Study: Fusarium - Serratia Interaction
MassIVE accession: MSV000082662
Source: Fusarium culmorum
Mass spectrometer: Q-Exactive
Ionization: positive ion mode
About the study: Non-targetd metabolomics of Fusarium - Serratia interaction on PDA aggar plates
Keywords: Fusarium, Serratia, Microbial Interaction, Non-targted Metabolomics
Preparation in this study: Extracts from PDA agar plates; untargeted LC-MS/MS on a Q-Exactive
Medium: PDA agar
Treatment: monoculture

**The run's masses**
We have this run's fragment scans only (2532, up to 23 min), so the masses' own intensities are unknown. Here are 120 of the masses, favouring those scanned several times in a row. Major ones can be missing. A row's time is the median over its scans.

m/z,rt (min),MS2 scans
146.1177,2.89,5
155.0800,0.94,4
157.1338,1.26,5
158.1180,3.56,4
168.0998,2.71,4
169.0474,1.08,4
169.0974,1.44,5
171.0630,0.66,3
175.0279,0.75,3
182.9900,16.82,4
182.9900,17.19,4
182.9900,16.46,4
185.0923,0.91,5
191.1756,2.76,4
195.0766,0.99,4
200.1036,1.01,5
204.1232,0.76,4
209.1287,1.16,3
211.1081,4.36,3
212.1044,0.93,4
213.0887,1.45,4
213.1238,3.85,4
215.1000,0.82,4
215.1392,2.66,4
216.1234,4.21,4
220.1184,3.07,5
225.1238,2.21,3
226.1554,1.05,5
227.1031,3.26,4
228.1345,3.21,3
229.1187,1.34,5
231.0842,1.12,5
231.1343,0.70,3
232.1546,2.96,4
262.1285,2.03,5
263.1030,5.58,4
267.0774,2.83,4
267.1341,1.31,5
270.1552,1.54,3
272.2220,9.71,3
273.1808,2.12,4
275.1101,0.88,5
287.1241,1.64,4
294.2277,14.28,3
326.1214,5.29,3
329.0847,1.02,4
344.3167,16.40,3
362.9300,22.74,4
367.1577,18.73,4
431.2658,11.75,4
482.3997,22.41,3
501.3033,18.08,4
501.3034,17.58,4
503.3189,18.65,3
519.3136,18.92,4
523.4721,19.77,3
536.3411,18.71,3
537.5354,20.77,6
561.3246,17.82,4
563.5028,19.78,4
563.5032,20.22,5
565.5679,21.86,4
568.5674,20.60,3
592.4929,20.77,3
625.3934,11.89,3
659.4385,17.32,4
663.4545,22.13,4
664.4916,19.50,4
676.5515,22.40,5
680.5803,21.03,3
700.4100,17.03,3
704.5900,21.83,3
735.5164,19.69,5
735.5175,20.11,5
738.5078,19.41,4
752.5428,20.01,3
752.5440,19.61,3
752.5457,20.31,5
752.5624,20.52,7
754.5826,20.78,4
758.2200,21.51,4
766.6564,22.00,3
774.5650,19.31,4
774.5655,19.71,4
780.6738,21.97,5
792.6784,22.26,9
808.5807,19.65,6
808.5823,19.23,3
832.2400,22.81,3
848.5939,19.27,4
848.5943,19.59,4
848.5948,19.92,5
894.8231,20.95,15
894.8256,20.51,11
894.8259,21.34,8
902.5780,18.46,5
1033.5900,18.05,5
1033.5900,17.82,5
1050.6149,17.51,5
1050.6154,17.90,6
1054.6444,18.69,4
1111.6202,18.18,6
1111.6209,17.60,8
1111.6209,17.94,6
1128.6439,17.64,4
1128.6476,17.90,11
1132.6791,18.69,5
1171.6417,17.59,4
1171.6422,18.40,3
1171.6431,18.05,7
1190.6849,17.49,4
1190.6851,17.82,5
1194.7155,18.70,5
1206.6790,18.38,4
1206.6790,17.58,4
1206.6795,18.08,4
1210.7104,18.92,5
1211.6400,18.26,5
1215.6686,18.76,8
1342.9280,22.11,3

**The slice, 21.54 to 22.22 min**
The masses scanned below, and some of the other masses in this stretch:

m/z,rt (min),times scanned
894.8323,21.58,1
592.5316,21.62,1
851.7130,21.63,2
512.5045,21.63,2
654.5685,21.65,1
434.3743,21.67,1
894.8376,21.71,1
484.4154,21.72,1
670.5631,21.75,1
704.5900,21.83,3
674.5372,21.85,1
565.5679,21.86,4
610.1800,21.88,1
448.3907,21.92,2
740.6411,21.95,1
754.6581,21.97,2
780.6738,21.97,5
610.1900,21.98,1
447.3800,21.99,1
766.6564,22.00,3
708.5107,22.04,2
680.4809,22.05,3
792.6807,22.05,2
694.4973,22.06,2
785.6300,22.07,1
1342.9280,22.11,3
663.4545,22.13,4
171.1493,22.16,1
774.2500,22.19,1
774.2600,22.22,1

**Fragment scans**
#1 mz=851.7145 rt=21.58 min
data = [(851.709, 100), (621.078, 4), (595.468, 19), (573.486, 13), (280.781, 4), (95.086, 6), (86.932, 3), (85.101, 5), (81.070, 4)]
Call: Best ion formula, uncertain: C53H96NaO6+. This ion alone may not settle the call.

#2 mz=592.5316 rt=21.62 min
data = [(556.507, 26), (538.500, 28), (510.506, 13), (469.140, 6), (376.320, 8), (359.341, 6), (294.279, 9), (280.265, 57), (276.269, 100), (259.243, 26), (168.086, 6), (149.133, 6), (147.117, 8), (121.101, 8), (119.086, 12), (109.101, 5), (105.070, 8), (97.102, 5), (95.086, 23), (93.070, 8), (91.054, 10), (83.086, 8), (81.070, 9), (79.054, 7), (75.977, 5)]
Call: Best ion formula, uncertain: C37H70NO4+. Confidence 0.81.
Peaks:
  m/z 79.054 C6H7+
  m/z 81.070 C6H9+
  m/z 83.086 C6H11+
  m/z 91.054 C7H7+
  m/z 93.070 C7H9+
  m/z 95.086 C7H11+
  m/z 97.102 C7H13+
  m/z 105.070 C8H9+
  m/z 109.101 C8H13+
  m/z 119.086 C9H11+
  m/z 121.101 C9H13+
  m/z 147.117 C11H15+
  m/z 149.133 C11H17+
  m/z 259.243 C19H31+
  m/z 276.269 C19H34N+
  m/z 280.265 C18H34NO+
  m/z 294.279 C19H36NO+
  m/z 376.320 C24H42NO2+
  m/z 538.500 C37H64NO+ loss of 3 H2O
  m/z 556.507 C37H66NO2+ loss of 2 H2O

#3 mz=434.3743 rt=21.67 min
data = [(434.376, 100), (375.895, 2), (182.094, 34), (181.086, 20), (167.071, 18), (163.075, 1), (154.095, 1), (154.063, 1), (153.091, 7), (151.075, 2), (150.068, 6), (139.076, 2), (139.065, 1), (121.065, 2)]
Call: Low-mass fragments fit 167.071 C9H11O3+, 121.065 C8H9O+. Formula: undetermined. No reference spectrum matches.

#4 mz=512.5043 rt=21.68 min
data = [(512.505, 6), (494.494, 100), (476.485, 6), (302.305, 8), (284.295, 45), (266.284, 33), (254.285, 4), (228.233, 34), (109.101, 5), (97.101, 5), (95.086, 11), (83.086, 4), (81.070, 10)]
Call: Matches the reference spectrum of Cer 32:0;O2: C32H65NO3, ion [M+H]+. Sum composition; the individual chains are not resolved. Compound class: ceramide.
Peaks:
  m/z 95.086 C7H11+
  m/z 97.101 C7H13+
  m/z 109.101 C8H13+
  m/z 228.233 C14H30NO+
  m/z 254.285 C17H36N+
  m/z 266.284 C18H36N+
  m/z 284.295 C18H38NO+
  m/z 302.305 C18H40NO2+
  m/z 494.494 C32H64NO2+ loss of H2O
  m/z 512.505 C32H66NO3+ (precursor)

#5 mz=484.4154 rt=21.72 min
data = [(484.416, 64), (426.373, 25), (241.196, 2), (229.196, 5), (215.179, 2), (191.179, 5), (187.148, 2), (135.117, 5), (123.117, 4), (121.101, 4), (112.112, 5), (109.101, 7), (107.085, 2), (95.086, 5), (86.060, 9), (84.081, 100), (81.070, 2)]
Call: Best ion formula, uncertain: C32H54NO2+. Confidence 0.74.
Peaks:
  m/z 84.081 C5H10N+
  m/z 86.060 C4H8NO+
  m/z 95.086 C7H11+
  m/z 109.101 C8H13+
  m/z 112.112 C7H14N+
  m/z 121.101 C9H13+
  m/z 135.117 C10H15+
  m/z 191.179 C14H23+
  m/z 229.196 C17H25+
  m/z 426.373 C29H48NO+ loss of C3H6O
  m/z 484.416 C32H54NO2+ (precursor)

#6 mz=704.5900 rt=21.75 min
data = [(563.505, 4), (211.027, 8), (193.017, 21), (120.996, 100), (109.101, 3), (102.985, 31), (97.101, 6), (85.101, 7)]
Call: Low-mass fragments fit 97.101 C7H13+, 85.101 C6H13+. Formula: undetermined. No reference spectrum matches.

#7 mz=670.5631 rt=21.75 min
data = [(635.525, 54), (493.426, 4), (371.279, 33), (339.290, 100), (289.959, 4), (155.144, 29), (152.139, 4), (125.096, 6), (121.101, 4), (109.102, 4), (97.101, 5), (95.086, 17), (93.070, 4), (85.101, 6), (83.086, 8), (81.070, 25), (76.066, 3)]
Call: Likely formula C39H72O7 ([M+NH4]+, ion C39H76NO7+). Confidence 0.99. Likely class: Glycerolipids.
Peaks:
  m/z 81.070 C6H9+
  m/z 83.086 C6H11+
  m/z 85.101 C6H13+
  m/z 93.070 C7H9+
  m/z 95.086 C7H11+
  m/z 97.101 C7H13+
  m/z 125.096 C8H13O+
  m/z 155.144 C10H19O+
  m/z 339.290 C21H39O3+
  m/z 371.279 C21H39O5+
  m/z 635.525 C39H71O6+ loss of H2O + NH3

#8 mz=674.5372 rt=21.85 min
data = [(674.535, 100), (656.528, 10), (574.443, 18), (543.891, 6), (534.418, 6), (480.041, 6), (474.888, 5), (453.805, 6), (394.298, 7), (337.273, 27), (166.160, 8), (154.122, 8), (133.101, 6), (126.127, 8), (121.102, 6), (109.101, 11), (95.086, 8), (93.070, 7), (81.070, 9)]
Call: Neutral losses: H2O to 656.528. Low-mass fragments fit 154.122 C9H16NO+, 133.101 C10H13+, 126.127 C8H16N+, 121.102 C9H13+, 109.101 C8H13+, 95.086 C7H11+, 93.070 C7H9+, 81.070 C6H9+. Formula: undetermined. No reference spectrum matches.

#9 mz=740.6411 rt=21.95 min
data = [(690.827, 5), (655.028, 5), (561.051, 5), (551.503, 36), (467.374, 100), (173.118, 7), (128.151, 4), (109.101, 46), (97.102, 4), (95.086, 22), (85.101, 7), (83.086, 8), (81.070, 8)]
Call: Best ion formula, uncertain: C44H86NO7+.
Peaks:
  m/z 81.070 C6H9+
  m/z 83.086 C6H11+
  m/z 85.101 C6H13+
  m/z 95.086 C7H11+
  m/z 109.101 C8H13+
  m/z 173.118 C9H17O3+
  m/z 467.374 C28H51O5+
  m/z 551.503 C35H67O4+ loss of C9H19NO3

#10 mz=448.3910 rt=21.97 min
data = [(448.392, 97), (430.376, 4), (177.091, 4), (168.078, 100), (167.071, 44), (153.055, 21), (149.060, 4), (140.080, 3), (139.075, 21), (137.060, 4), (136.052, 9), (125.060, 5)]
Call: Low-mass fragments fit 167.071 C9H11O3+, 153.055 C8H9O3+, 125.060 C7H9O2+. Tentative formulas, best first: C25H55NO3P+, score 0.11. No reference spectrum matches.

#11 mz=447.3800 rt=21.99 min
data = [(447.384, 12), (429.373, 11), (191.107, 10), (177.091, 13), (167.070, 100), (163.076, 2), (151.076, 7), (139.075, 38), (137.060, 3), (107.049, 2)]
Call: Low-mass fragments fit 151.076 C9H11O2+. Tentative formulas, best first: C27H52NaO3+, score 0.08. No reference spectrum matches.

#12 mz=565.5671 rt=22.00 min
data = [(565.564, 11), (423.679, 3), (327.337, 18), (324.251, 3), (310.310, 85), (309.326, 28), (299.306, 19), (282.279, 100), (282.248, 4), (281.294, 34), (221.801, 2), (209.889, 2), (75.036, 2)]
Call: Tentatively N-[2-(hexadecanoylamino)ethyl]octadecanamide, CCCCCCCCCCCCCCCCCC(=O)NCCNC(=O)CCCCCCCCCCCCCCC or a related isomer (C36H72N2O2, [M+H]+). Confidence 0.52. Likely class: Fatty Acyls.
Ranked candidates for C36H72N2O2 [M+H]+:
  N-[2-(hexadecanoylamino)ethyl]octadecanamide, CCCCCCCCCCCCCCCCCC(=O)NCCNC(=O)CCCCCCCCCCCCCCC 0.43
  something else 0.57
Peaks:
  m/z 282.279 C18H36NO+
  m/z 299.306 C18H39N2O+
  m/z 309.326 C20H41N2+
  m/z 310.310 C20H40NO+
  m/z 327.337 C20H43N2O+
  m/z 565.564 C36H73N2O2+ (precursor)

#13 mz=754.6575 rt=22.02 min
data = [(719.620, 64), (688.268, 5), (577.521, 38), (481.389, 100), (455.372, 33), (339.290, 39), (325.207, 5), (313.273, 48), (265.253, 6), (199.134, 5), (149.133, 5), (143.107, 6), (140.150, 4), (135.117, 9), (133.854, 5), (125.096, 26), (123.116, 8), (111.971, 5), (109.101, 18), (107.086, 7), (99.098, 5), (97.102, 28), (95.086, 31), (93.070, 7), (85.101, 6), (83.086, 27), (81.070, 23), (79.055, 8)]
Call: Best ion formula, uncertain: C45H88NO7+.
Peaks:
  m/z 79.055 C6H7+
  m/z 81.070 C6H9+
  m/z 83.086 C6H11+
  m/z 85.101 C6H13+
  m/z 93.070 C7H9+
  m/z 95.086 C7H11+
  m/z 97.102 C7H13+
  m/z 107.086 C8H11+
  m/z 109.101 C8H13+
  m/z 123.116 C9H15+
  m/z 125.096 C8H13O+
  m/z 135.117 C10H15+
  m/z 143.107 C8H15O2+
  m/z 149.133 C11H17+
  m/z 199.134 C11H19O3+
  m/z 265.253 C18H33O+
  m/z 313.273 C19H37O3+
  m/z 339.290 C21H39O3+
  m/z 481.389 C29H53O5+
  m/z 577.521 C37H69O4+ loss of C8H19NO3
  m/z 719.620 C45H83O6+ loss of H2O + NH3

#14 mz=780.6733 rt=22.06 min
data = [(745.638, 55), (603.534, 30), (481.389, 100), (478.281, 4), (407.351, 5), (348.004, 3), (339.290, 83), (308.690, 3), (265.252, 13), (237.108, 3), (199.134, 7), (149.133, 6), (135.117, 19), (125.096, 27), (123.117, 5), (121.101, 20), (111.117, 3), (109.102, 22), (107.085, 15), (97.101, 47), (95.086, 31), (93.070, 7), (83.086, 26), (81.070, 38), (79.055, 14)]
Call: Likely formula C47H86O7 ([M+NH4]+, ion C47H90NO7+). Confidence 0.99. Likely class: Glycerolipids.
Peaks:
  m/z 79.055 C6H7+
  m/z 81.070 C6H9+
  m/z 83.086 C6H11+
  m/z 93.070 C7H9+
  m/z 95.086 C7H11+
  m/z 97.101 C7H13+
  m/z 107.085 C8H11+
  m/z 109.102 C8H13+
  m/z 121.101 C9H13+
  m/z 123.117 C9H15+
  m/z 125.096 C8H13O+
  m/z 135.117 C10H15+
  m/z 149.133 C11H17+
  m/z 199.134 C11H19O3+
  m/z 339.290 C21H39O3+
  m/z 407.351 C26H47O3+
  m/z 481.389 C29H53O5+
  m/z 603.534 C39H71O4+ loss of C8H19NO3

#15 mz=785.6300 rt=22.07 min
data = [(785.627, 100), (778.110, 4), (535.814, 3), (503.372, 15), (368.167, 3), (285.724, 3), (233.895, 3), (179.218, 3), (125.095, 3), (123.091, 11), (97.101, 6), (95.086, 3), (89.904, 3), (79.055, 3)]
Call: Best ion formula, uncertain: C47H86NaO7+. This ion alone may not settle the call.

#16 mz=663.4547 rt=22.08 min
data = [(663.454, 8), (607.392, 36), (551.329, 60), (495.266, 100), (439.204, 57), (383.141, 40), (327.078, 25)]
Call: Tris(2,4-di-tert-butylphenyl)phosphate, C42H63O4P, [M+H]+, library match (level 2). SMILES CC(C)(C)c1cc(C(C)(C)C)ccc1OP(=O)(Oc1ccc(C(C)(C)C)cc1C(C)(C)C)Oc1ccc(C(C)(C)C)cc1C(C)(C)C No standard was run, so an isomer is possible. Compound class: Organic acids and derivatives > Organic phosphoric acids and derivatives.
Peaks:
  m/z 383.141 C22H24O4P+
  m/z 439.204 C26H32O4P+
  m/z 495.266 C30H40O4P+ loss of C12H24
  m/z 551.329 C34H48O4P+ loss of C8H16
  m/z 607.392 C38H56O4P+ loss of C4H8
  m/z 663.454 C42H64O4P+ (precursor)

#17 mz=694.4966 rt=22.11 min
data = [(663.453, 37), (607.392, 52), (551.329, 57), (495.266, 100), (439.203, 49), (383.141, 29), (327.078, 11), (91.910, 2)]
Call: Neutral losses: CH5N to 663.453. Tentative formulas, best first: C43H69NO4P+, score 0.24. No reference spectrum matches.

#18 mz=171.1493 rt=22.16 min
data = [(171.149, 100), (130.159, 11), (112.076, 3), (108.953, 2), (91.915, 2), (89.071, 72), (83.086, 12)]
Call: Likely formula C9H18N2O ([M+H]+, ion C9H19N2O+). Confidence 0.96.
Peaks:
  m/z 83.086 C6H11+ loss of C3H8N2O
  m/z 89.071 C3H9N2O+ loss of C6H10
  m/z 171.149 C9H19N2O+ (precursor)

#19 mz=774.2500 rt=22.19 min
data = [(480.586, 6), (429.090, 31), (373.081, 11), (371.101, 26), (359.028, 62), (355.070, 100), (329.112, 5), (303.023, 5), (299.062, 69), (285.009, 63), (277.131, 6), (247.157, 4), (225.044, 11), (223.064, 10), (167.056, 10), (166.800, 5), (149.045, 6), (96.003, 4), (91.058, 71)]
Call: Reads as siloxane background ion. Confidence 0.95.

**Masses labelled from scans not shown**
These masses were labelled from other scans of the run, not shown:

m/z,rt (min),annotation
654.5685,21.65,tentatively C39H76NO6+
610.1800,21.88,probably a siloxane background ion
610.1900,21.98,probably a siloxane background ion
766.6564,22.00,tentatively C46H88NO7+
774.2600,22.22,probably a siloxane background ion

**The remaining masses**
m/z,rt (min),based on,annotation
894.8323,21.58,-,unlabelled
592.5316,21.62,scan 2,tentatively C37H70NO4+
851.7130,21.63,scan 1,tentatively C53H96NaO6+
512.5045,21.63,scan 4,"putatively Cer 32:0;O2, C32H65NO3 [M+H]+"
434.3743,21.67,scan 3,unlabelled
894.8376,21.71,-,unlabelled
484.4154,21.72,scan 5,tentatively C32H54NO2+
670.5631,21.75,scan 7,probably C39H72O7 [M+NH4]+
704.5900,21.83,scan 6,unlabelled
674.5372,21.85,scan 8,unlabelled
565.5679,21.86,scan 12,"tentatively N-[2-(hexadecanoylamino)ethyl]octadecanamide or an isomer, C36H72N2O2 [M+H]+, usually a lab contaminant"
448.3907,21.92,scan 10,unlabelled
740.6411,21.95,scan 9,tentatively C44H86NO7+
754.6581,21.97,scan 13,tentatively C45H88NO7+
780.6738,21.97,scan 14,probably C47H86O7 [M+NH4]+
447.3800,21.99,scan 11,unlabelled
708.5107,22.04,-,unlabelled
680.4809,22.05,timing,"probably [M+NH4]+ of the molecule that gives 663.4545 (putatively Tris(2,4-di-tert-butylphenyl)phosphate), usually a lab contaminant"
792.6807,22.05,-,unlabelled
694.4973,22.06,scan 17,unlabelled
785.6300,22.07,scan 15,tentatively C47H86NaO7+
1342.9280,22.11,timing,"probably [2M+NH4]+ of the molecule that gives 663.4545 (putatively Tris(2,4-di-tert-butylphenyl)phosphate), usually a lab contaminant"
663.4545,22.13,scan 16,"putatively Tris(2,4-di-tert-butylphenyl)phosphate, C42H63O4P [M+H]+, usually a lab contaminant"
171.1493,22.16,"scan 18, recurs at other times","probably C9H18N2O [M+H]+ (perhaps background, or a peak's tail)"
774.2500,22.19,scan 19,probably a siloxane background ion

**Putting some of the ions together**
- At 22.13 min, 3 masses probably come from one molecule, putatively Tris(2,4-di-tert-butylphenyl)phosphate (C42H63O4P), usually a lab contaminant: 663.4545 [M+H]+, 680.4809 [M+NH4]+ and 1342.9280 [2M+NH4]+.